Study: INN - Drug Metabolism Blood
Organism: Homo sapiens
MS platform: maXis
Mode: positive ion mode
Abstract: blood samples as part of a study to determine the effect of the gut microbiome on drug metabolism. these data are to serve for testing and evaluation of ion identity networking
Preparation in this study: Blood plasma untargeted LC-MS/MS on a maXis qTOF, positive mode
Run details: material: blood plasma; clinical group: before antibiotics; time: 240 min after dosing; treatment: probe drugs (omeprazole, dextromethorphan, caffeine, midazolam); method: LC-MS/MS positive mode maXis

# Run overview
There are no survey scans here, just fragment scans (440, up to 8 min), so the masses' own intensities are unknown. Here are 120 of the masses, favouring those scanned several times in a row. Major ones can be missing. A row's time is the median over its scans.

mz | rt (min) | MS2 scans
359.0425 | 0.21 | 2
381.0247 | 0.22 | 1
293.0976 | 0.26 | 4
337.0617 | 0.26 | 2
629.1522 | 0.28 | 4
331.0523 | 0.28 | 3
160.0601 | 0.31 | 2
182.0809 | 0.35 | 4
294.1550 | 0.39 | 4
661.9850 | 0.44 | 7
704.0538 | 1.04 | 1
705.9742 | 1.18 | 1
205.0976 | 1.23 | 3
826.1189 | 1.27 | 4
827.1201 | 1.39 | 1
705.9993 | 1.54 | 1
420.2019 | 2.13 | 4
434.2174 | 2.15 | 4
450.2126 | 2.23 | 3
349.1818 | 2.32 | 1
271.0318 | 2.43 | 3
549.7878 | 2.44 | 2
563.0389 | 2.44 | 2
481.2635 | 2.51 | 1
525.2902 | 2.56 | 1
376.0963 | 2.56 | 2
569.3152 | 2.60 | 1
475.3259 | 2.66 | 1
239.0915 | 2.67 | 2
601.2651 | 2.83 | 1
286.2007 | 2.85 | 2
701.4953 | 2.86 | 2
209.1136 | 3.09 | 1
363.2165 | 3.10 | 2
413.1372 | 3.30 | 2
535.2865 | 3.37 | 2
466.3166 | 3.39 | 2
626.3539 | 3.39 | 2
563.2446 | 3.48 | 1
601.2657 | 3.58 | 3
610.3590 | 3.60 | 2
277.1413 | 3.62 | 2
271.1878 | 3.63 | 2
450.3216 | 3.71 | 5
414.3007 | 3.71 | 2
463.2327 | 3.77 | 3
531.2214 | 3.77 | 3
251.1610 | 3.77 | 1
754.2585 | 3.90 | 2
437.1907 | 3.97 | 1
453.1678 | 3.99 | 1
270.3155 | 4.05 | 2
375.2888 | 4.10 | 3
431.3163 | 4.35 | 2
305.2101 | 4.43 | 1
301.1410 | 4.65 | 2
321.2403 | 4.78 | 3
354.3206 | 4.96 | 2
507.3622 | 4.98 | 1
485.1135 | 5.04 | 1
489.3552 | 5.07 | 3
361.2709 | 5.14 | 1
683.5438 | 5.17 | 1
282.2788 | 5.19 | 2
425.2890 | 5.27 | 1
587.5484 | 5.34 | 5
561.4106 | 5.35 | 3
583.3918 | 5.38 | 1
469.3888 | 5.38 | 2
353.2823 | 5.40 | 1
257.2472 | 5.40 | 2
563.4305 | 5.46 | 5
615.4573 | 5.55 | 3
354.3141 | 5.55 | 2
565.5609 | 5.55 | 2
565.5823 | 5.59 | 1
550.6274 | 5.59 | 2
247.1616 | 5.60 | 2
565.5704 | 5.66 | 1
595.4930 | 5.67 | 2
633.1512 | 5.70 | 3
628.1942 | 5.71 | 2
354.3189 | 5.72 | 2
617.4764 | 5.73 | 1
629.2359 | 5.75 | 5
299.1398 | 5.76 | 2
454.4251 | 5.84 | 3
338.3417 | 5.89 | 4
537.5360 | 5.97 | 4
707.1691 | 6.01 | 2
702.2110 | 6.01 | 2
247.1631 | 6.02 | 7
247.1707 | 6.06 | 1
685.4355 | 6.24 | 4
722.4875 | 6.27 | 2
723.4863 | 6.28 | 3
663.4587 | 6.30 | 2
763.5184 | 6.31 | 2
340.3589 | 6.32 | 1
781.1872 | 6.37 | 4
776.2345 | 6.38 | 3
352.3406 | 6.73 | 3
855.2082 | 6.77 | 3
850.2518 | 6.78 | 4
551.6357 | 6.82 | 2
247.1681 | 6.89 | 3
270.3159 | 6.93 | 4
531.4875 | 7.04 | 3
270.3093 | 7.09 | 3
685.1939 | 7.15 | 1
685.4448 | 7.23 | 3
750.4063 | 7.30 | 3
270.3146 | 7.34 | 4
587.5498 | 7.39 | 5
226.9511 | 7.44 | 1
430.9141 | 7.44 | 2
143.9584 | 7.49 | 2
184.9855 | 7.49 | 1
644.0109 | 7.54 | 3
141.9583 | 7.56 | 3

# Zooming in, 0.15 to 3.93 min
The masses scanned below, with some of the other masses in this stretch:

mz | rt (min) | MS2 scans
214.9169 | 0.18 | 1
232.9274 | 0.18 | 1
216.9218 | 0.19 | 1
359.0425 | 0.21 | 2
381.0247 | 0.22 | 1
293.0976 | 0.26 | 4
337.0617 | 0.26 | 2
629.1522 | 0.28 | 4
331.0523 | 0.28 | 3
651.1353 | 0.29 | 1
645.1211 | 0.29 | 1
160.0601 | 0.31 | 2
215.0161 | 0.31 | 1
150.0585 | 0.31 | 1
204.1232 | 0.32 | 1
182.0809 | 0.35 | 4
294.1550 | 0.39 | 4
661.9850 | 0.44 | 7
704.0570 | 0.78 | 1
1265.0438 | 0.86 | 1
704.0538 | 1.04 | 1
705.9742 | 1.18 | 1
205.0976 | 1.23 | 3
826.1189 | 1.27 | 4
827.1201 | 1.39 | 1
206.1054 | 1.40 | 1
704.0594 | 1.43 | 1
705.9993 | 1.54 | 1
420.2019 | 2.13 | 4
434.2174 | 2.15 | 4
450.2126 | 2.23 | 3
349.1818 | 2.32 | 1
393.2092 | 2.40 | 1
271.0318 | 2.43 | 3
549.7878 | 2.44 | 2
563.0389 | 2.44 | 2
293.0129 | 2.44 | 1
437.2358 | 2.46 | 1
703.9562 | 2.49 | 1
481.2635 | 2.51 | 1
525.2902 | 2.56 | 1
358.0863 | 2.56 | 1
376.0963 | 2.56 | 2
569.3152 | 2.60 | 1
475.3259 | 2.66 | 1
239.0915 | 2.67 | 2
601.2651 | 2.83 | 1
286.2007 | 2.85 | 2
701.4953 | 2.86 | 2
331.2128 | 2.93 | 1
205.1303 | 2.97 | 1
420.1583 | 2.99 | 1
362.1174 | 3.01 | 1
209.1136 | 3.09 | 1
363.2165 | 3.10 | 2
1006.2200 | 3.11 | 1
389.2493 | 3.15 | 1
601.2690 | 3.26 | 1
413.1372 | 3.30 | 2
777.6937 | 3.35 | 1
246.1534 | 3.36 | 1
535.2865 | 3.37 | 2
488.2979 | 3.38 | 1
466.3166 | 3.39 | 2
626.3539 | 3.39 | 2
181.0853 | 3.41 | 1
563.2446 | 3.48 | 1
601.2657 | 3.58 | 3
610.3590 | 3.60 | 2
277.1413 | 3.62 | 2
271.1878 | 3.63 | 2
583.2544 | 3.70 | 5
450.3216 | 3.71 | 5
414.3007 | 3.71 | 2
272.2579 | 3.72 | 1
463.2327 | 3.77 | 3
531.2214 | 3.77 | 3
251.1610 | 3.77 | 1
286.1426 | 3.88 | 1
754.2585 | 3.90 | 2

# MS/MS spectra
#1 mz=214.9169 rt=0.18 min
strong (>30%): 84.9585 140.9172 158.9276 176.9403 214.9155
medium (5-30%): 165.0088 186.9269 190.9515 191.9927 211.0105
Reads as inorganic or metal-containing ion.

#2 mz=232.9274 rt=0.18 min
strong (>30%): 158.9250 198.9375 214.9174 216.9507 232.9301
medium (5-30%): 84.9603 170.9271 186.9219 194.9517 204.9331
Reads as inorganic or metal-containing ion.

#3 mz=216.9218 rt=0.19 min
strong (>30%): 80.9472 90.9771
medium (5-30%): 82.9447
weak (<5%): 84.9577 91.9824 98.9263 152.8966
Probably not a sample metabolite as such: salt cluster ion, C2O2ClF3Na3+.

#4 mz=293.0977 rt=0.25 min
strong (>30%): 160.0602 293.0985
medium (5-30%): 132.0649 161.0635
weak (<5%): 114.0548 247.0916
Level 2: EDTA | C10H16N2O8 | [M+H]+ | N(CCN(CC(=O)O)CC(=O)O)(CC(=O)O)CC(=O)O Regioisomers cannot be ruled out by MS2.
Fragment ions:
114.0548 C5H8NO2+
132.0649 C5H10NO3+
160.0602 C6H10NO4+ (piece *CCN(CC(=O)O)CC(=O)O)
247.0916 C9H15N2O6+ (loss of CH2O2)
293.0985 precursor

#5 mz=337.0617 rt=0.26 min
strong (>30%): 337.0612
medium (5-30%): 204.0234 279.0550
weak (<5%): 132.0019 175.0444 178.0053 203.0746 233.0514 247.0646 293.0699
Comes out with scan 4, and together they fit one molecule, C10H16N2O8, as [M+H]+ there and [M+2Na-H]+ here. From this scan alone: Neutral losses: CO2 to 293.0699. Candidate ion formulas, none certain: C13H13N4O5S+ 0.10.

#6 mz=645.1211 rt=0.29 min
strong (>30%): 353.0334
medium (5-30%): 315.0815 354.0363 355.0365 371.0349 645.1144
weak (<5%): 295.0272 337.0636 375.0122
Candidate ion formulas, none certain: C26H30O17P+ 0.19.

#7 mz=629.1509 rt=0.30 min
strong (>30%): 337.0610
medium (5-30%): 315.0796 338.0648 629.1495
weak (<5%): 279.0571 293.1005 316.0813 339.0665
Candidate ion formulas, none certain: C30H29O15+ 0.35.

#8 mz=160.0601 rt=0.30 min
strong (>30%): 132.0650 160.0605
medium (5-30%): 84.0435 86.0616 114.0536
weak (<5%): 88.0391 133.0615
The ion is C6H10NO4+. This scan alone may not settle the call.
Fragment ions:
84.0435 C4H6NO+ (loss of C2H4O3)
86.0616 C4H8NO+ (loss of C2H2O3)
114.0536 C5H8NO2+ (loss of CH2O2)
132.0650 C5H10NO3+ (loss of CO)
160.0605 precursor

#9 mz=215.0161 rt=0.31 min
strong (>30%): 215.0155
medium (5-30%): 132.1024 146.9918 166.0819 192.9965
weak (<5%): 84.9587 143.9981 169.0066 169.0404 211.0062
Ion formula probably C6H8NaO7+. This scan alone may not settle the call.

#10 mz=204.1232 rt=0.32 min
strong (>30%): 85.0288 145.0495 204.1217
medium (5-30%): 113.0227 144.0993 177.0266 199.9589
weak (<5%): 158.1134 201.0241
The ion is C9H18NO4+. This scan alone may not settle the call.
Fragment ions:
85.0288 C4H5O2+
145.0495 C6H9O4+ (loss of C3H9N)
204.1217 precursor

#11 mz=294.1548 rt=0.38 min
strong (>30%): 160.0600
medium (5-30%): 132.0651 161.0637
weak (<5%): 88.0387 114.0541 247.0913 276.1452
Ion C12H24NO7+, likely [M+H]+ of C12H23NO7; structure open. Class: Carboxylic acids and derivatives.
Fragment ions:
132.0651 C5H10NO3+
160.0600 C6H10NO4+

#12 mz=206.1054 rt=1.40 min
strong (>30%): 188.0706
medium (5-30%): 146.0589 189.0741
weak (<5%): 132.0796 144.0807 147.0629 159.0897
Unassigned.

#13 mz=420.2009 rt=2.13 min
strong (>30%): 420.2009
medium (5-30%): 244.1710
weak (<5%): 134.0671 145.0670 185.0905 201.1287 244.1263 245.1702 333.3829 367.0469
Tentatively O=C(O)C1OC(Oc2ccc3c(c2)C24CCCCC2C(C3)NCC4)C(O)C(O)C1O or a related isomer (C22H29NO7, [M+H]+). This scan alone may not settle the call.
Fragment ions:
201.1287 C14H17O+
244.1710 C16H22NO+
420.2009 precursor

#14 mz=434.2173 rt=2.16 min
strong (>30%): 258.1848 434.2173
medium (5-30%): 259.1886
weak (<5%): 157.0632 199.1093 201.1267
Tentatively dextrorphan O-glucuronide, CN1CCC23CCCCC2C1Cc1ccc(OC2OC(C(=O)O)C(O)C(O)C2O)cc13 or a related isomer (C23H31NO7, [M+H]+). Class: Morphinans.
Fragment ions:
201.1267 C14H17O+
258.1848 C17H24NO+
434.2173 precursor

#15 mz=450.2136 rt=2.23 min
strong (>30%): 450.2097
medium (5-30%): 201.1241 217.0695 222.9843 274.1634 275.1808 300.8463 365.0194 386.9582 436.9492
Ion formula probably C23H32NO8+. This scan alone may not settle the call.

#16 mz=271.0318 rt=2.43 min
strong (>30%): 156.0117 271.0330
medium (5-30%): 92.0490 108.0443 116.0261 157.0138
[M+H]+ of sulfamethizole (C9H10N4O2S2); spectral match. Cc1nnc(NS(=O)(=O)c2ccc(N)cc2)s1 No standard was run, so an isomer is possible. Belongs to Benzenoids > Benzene and substituted derivatives.
Fragment ions:
92.0490 C6H6N+ (piece *c1ccc(N)cc1)
108.0443 C6H6NO+
156.0117 C6H6NO2S+ (piece *S(=O)(=O)c1ccc(N)cc1)
271.0330 precursor

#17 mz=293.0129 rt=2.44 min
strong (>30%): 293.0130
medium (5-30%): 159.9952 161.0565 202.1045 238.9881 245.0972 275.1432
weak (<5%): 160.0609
Appears at about the same time as scan 16, and together they fit one molecule, C9H10N4O2S2, as [M+H]+ there and [M+Na]+ here. That would make the ion C9H10N4NaO2S2+.

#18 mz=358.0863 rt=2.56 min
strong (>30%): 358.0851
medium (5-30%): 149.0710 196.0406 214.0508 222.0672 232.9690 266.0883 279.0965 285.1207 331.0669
Ion formula probably C17H16N3O4S+. This scan alone may not settle the call.
Fragment ions:
149.0710 C8H9N2O+
358.0851 precursor

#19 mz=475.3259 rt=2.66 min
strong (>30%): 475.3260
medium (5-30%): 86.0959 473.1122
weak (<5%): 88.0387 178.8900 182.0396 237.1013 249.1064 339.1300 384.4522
The ion is C24H44N4NaO4+. Another ion of the same compound would help confirm this.

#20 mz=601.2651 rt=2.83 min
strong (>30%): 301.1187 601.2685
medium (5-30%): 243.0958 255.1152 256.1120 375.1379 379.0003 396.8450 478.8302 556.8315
Ion formula probably C33H37N4O7+. This scan alone may not settle the call.
Fragment ions:
301.1187 C16H17N2O4+
601.2685 precursor

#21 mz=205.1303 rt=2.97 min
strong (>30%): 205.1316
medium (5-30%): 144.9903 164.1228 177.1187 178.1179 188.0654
The ion is C10H18N2NaO+. This scan alone may not settle the call.

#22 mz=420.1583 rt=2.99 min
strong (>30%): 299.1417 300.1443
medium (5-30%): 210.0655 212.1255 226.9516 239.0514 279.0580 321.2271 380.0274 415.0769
Ion C20H26N3O5S+, likely [M+H]+ of C20H25N3O5S; structure open. This scan alone may not settle the call.
Fragment ions:
210.0655 C12H8N3O+
212.1255 C6H18N3O5+

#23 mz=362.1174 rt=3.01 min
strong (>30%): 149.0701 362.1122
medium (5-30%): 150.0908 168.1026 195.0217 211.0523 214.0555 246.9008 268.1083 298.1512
No annotation.

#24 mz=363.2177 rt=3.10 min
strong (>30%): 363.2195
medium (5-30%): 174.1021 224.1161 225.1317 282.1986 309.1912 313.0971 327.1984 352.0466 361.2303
Ion formula probably C21H31O5+.

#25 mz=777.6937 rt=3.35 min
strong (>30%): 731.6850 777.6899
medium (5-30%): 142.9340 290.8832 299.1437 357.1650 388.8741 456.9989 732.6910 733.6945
Ion formula probably C47H94NaO6+. This scan alone may not settle the call.
Fragment ions:
731.6850 C46H92NaO4+ (loss of CH2O2)
777.6899 precursor

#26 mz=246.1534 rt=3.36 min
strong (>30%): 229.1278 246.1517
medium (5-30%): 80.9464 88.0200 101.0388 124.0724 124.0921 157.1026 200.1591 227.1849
Ion formula probably C12H24NO2S+. This scan alone may not settle the call.

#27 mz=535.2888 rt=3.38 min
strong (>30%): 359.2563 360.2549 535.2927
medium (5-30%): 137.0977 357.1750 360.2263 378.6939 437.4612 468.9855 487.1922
Ion formula probably C27H44NaO9+. This scan alone may not settle the call.
Fragment ions:
137.0977 C9H13O+
359.2563 C21H36NaO3+
535.2927 precursor

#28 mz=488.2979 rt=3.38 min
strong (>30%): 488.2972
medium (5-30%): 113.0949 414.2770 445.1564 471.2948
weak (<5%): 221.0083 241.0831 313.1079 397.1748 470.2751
Ion formula probably C26H43NNaO6+. This scan alone may not settle the call.

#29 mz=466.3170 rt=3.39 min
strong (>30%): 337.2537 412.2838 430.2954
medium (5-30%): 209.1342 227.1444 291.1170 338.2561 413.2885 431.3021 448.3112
Level 3: C26H43NO6 | [M+H]+ | glycocholic acid or isomer | C1CC2(C)C(CC1O)CC(O)C1C2CC(O)C2(C)C(C(C)CCC(=O)NCC(=O)O)CCC12. Class: Lipids and lipid-like molecules / Steroids and steroid derivatives.
Fragment ions:
209.1342 C16H17+
227.1444 C16H19O+
337.2537 C24H33O+
412.2838 C26H38NO3+ (loss of 3 H2O)
430.2954 C26H40NO4+ (loss of 2 H2O)
448.3112 C26H42NO5+ (loss of H2O)

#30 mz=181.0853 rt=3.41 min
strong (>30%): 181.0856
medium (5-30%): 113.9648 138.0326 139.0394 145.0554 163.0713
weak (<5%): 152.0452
Ion C10H13O3+, likely [M+H]+ of C10H12O3; structure open.

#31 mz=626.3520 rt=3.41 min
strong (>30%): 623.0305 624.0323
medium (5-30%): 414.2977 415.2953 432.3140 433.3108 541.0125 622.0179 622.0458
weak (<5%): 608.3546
Ion formula probably C32H52NO11+. Some main peaks are unassigned, so the spectrum may be mixed.

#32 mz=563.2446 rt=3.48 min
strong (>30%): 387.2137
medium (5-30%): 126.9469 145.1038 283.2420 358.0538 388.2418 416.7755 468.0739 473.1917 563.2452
Ion formula probably C27H40NaO11+. This scan alone may not settle the call.
Fragment ions:
387.2137 C21H32NaO5+
563.2452 precursor

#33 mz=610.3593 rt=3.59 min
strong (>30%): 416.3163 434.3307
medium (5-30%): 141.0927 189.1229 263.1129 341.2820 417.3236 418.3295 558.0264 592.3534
Ion formula probably C32H52NO10+.
Fragment ions:
141.0927 C8H13O2+
263.1129 C11H19O7+
341.2820 C24H37O+
416.3163 C26H42NO3+
417.3236 C23H45O6+
434.3307 C26H44NO4+
592.3534 C32H50NO9+ (loss of H2O)
Possible structures for C32H51NO10 [M+H]+ (probability):
0.43 CC(CCC(=O)NCC(=O)O)C1CCC2C3CCC4CC(OC5OC(C(=O)O)C(O)C(O)C5O)CCC4(C)C3CCC12C
0.03 CC1C2CCC3(O)C(CC4C3CC(O)C3(OC5OC(C(=O)O)C(O)C(O)C5O)CC(O)CCC43C)C2CN2CCCCC12 (in silico)
0.54 other

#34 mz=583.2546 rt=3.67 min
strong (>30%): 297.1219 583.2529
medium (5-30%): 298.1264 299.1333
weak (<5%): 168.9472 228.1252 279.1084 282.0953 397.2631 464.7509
Ion formula probably C33H35N4O6+.
Fragment ions:
279.1084 C12H15N4O4+
282.0953 C13H16NO6+
299.1333 C12H19N4O5+
583.2529 precursor
Possible structures for C33H34N4O6 [M+H]+ (probability):
0.22 C=CC1=C(C)C(=O)NC1=Cc1[nH]c(Cc2[nH]c3c(c2CCC(=O)O)C(C)C2=C(C=C)C(=O)NC2=C3)c(CCC(=O)O)c1C
0.78 other

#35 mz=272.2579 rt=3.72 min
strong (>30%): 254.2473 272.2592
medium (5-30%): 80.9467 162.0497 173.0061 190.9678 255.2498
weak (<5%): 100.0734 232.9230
The ion is C16H34NO2+. This scan alone may not settle the call.
Fragment ions:
254.2473 C16H32NO+ (loss of H2O)
272.2592 precursor
Possible structures for C16H33NO2 [M+H]+ (probability):
0.14 3-dehydrohexadecasphinganine, CCCCCCCCCCCCCC(=O)C(N)CO
0.86 other

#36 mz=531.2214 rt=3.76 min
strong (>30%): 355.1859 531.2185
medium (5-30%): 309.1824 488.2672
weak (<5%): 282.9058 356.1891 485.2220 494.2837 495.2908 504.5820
Ion formula probably C26H36NaO10+. This scan alone may not settle the call.
Fragment ions:
355.1859 C20H28NaO4+
531.2185 precursor

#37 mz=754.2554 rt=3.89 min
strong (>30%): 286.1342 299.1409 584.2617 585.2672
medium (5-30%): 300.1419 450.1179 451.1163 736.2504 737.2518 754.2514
Neutral losses: H2O to 736.2504. Candidate ion formulas, none certain: C34H44NO18+ 0.24.

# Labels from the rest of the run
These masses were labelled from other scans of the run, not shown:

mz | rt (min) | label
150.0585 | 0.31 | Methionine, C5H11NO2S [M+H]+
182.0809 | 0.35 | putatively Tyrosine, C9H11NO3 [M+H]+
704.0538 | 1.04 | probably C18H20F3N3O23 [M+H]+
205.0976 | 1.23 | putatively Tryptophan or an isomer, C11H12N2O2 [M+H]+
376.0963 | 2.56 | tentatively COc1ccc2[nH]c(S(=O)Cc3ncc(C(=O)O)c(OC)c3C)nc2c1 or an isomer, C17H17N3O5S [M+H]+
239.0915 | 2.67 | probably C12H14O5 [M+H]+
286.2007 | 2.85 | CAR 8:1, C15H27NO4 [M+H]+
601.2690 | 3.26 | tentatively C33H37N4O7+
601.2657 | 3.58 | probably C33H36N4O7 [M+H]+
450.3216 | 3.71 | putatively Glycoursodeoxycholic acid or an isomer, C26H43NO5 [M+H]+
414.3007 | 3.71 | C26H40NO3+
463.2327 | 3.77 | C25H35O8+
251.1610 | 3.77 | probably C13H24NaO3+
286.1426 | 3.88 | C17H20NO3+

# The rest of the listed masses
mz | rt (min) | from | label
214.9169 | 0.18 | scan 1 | probably an inorganic or metal-containing ion
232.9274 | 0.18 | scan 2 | probably an inorganic or metal-containing ion
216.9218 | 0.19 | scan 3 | probably a salt cluster ion
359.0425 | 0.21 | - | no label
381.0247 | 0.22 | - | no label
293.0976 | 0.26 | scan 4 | putatively EDTA, C10H16N2O8 [M+H]+, usually a lab contaminant
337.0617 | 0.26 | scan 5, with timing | probably [M+2Na-H]+ of the molecule that gives 293.0976 (putatively EDTA), usually a lab contaminant
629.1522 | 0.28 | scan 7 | no label
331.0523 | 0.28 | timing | probably [M+K]+ of the molecule that gives 293.0976 (putatively EDTA), usually a lab contaminant
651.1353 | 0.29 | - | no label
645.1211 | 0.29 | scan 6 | no label
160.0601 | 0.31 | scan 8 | probably C6H10NO4+
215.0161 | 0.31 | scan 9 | tentatively C6H8NaO7+
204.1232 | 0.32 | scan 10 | probably C9H18NO4+
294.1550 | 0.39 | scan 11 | probably C12H23NO7 [M+H]+
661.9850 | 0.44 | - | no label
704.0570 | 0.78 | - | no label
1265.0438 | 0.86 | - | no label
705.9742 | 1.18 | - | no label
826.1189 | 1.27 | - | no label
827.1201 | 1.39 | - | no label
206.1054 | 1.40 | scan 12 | no label
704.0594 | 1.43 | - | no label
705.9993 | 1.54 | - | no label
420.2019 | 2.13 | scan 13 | tentatively O=C(O)C1OC(Oc2ccc3c(c2)C24CCCCC2C(C3)NCC4)C(O)C(O)C1O or an isomer, C22H29NO7 [M+H]+
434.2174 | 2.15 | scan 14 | tentatively dextrorphan O-glucuronide or an isomer, C23H31NO7 [M+H]+
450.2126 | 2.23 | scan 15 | tentatively C23H32NO8+
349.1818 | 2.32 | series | likely an ethoxylated polymer, in a series with steps of C2H4O
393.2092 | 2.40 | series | likely an ethoxylated polymer, in a series with steps of C2H4O
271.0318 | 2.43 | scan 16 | putatively sulfamethizole, C9H10N4O2S2 [M+H]+, often an added standard
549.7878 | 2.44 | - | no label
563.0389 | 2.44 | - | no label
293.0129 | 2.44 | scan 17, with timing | probably [M+Na]+ of the molecule that gives 271.0318 (putatively sulfamethizole), often an added standard
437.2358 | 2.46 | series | likely an ethoxylated polymer, in a series with steps of C2H4O
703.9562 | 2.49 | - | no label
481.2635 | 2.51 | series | likely an ethoxylated polymer, in a series with steps of C2H4O
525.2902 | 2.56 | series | likely an ethoxylated polymer, in a series with steps of C2H4O
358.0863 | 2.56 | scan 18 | tentatively C17H16N3O4S+
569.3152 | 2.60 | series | likely an ethoxylated polymer, in a series with steps of C2H4O
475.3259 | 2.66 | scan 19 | probably C24H44N4NaO4+
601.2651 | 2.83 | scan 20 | tentatively C33H37N4O7+
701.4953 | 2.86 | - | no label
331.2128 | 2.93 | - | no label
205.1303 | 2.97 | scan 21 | probably C10H18N2NaO+
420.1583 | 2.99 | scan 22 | probably C20H25N3O5S [M+H]+
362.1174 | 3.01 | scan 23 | no label
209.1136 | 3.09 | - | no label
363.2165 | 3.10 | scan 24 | tentatively C21H31O5+
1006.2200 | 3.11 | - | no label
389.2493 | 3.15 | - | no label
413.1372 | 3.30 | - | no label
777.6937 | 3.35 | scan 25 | tentatively C47H94NaO6+
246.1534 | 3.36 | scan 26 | tentatively C12H24NO2S+
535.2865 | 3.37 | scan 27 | tentatively C27H44NaO9+
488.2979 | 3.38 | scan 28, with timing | probably [M+Na]+ of the molecule that gives 466.3166 (tentatively glycocholic acid or an isomer)
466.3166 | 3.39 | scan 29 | tentatively glycocholic acid or an isomer, C26H43NO6 [M+H]+
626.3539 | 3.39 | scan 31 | tentatively C32H52NO11+ (the spectrum may be mixed)
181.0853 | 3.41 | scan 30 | probably C10H12O3 [M+H]+
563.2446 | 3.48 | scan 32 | tentatively C27H40NaO11+
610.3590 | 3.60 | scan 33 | tentatively C32H52NO10+
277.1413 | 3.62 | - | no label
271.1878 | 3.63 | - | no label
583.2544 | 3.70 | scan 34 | tentatively C33H35N4O6+
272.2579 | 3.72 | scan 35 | probably C16H34NO2+
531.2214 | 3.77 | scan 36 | tentatively C26H36NaO10+
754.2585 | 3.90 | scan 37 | no label

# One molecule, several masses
- At 0.26 min, 3 masses probably come from one molecule, putatively EDTA (C10H16N2O8), usually a lab contaminant: 293.0976 [M+H]+, 331.0523 [M+K]+ and 337.0617 [M+2Na-H]+.
- At 2.43 min, 2 masses probably come from one molecule, putatively sulfamethizole (C9H10N4O2S2), often an added standard: 271.0318 [M+H]+ and 293.0129 [M+Na]+.
- At 3.39 min, 2 masses probably come from one molecule, tentatively glycocholic acid or an isomer (C26H43NO6): 466.3166 [M+H]+ and 488.2979 [M+Na]+.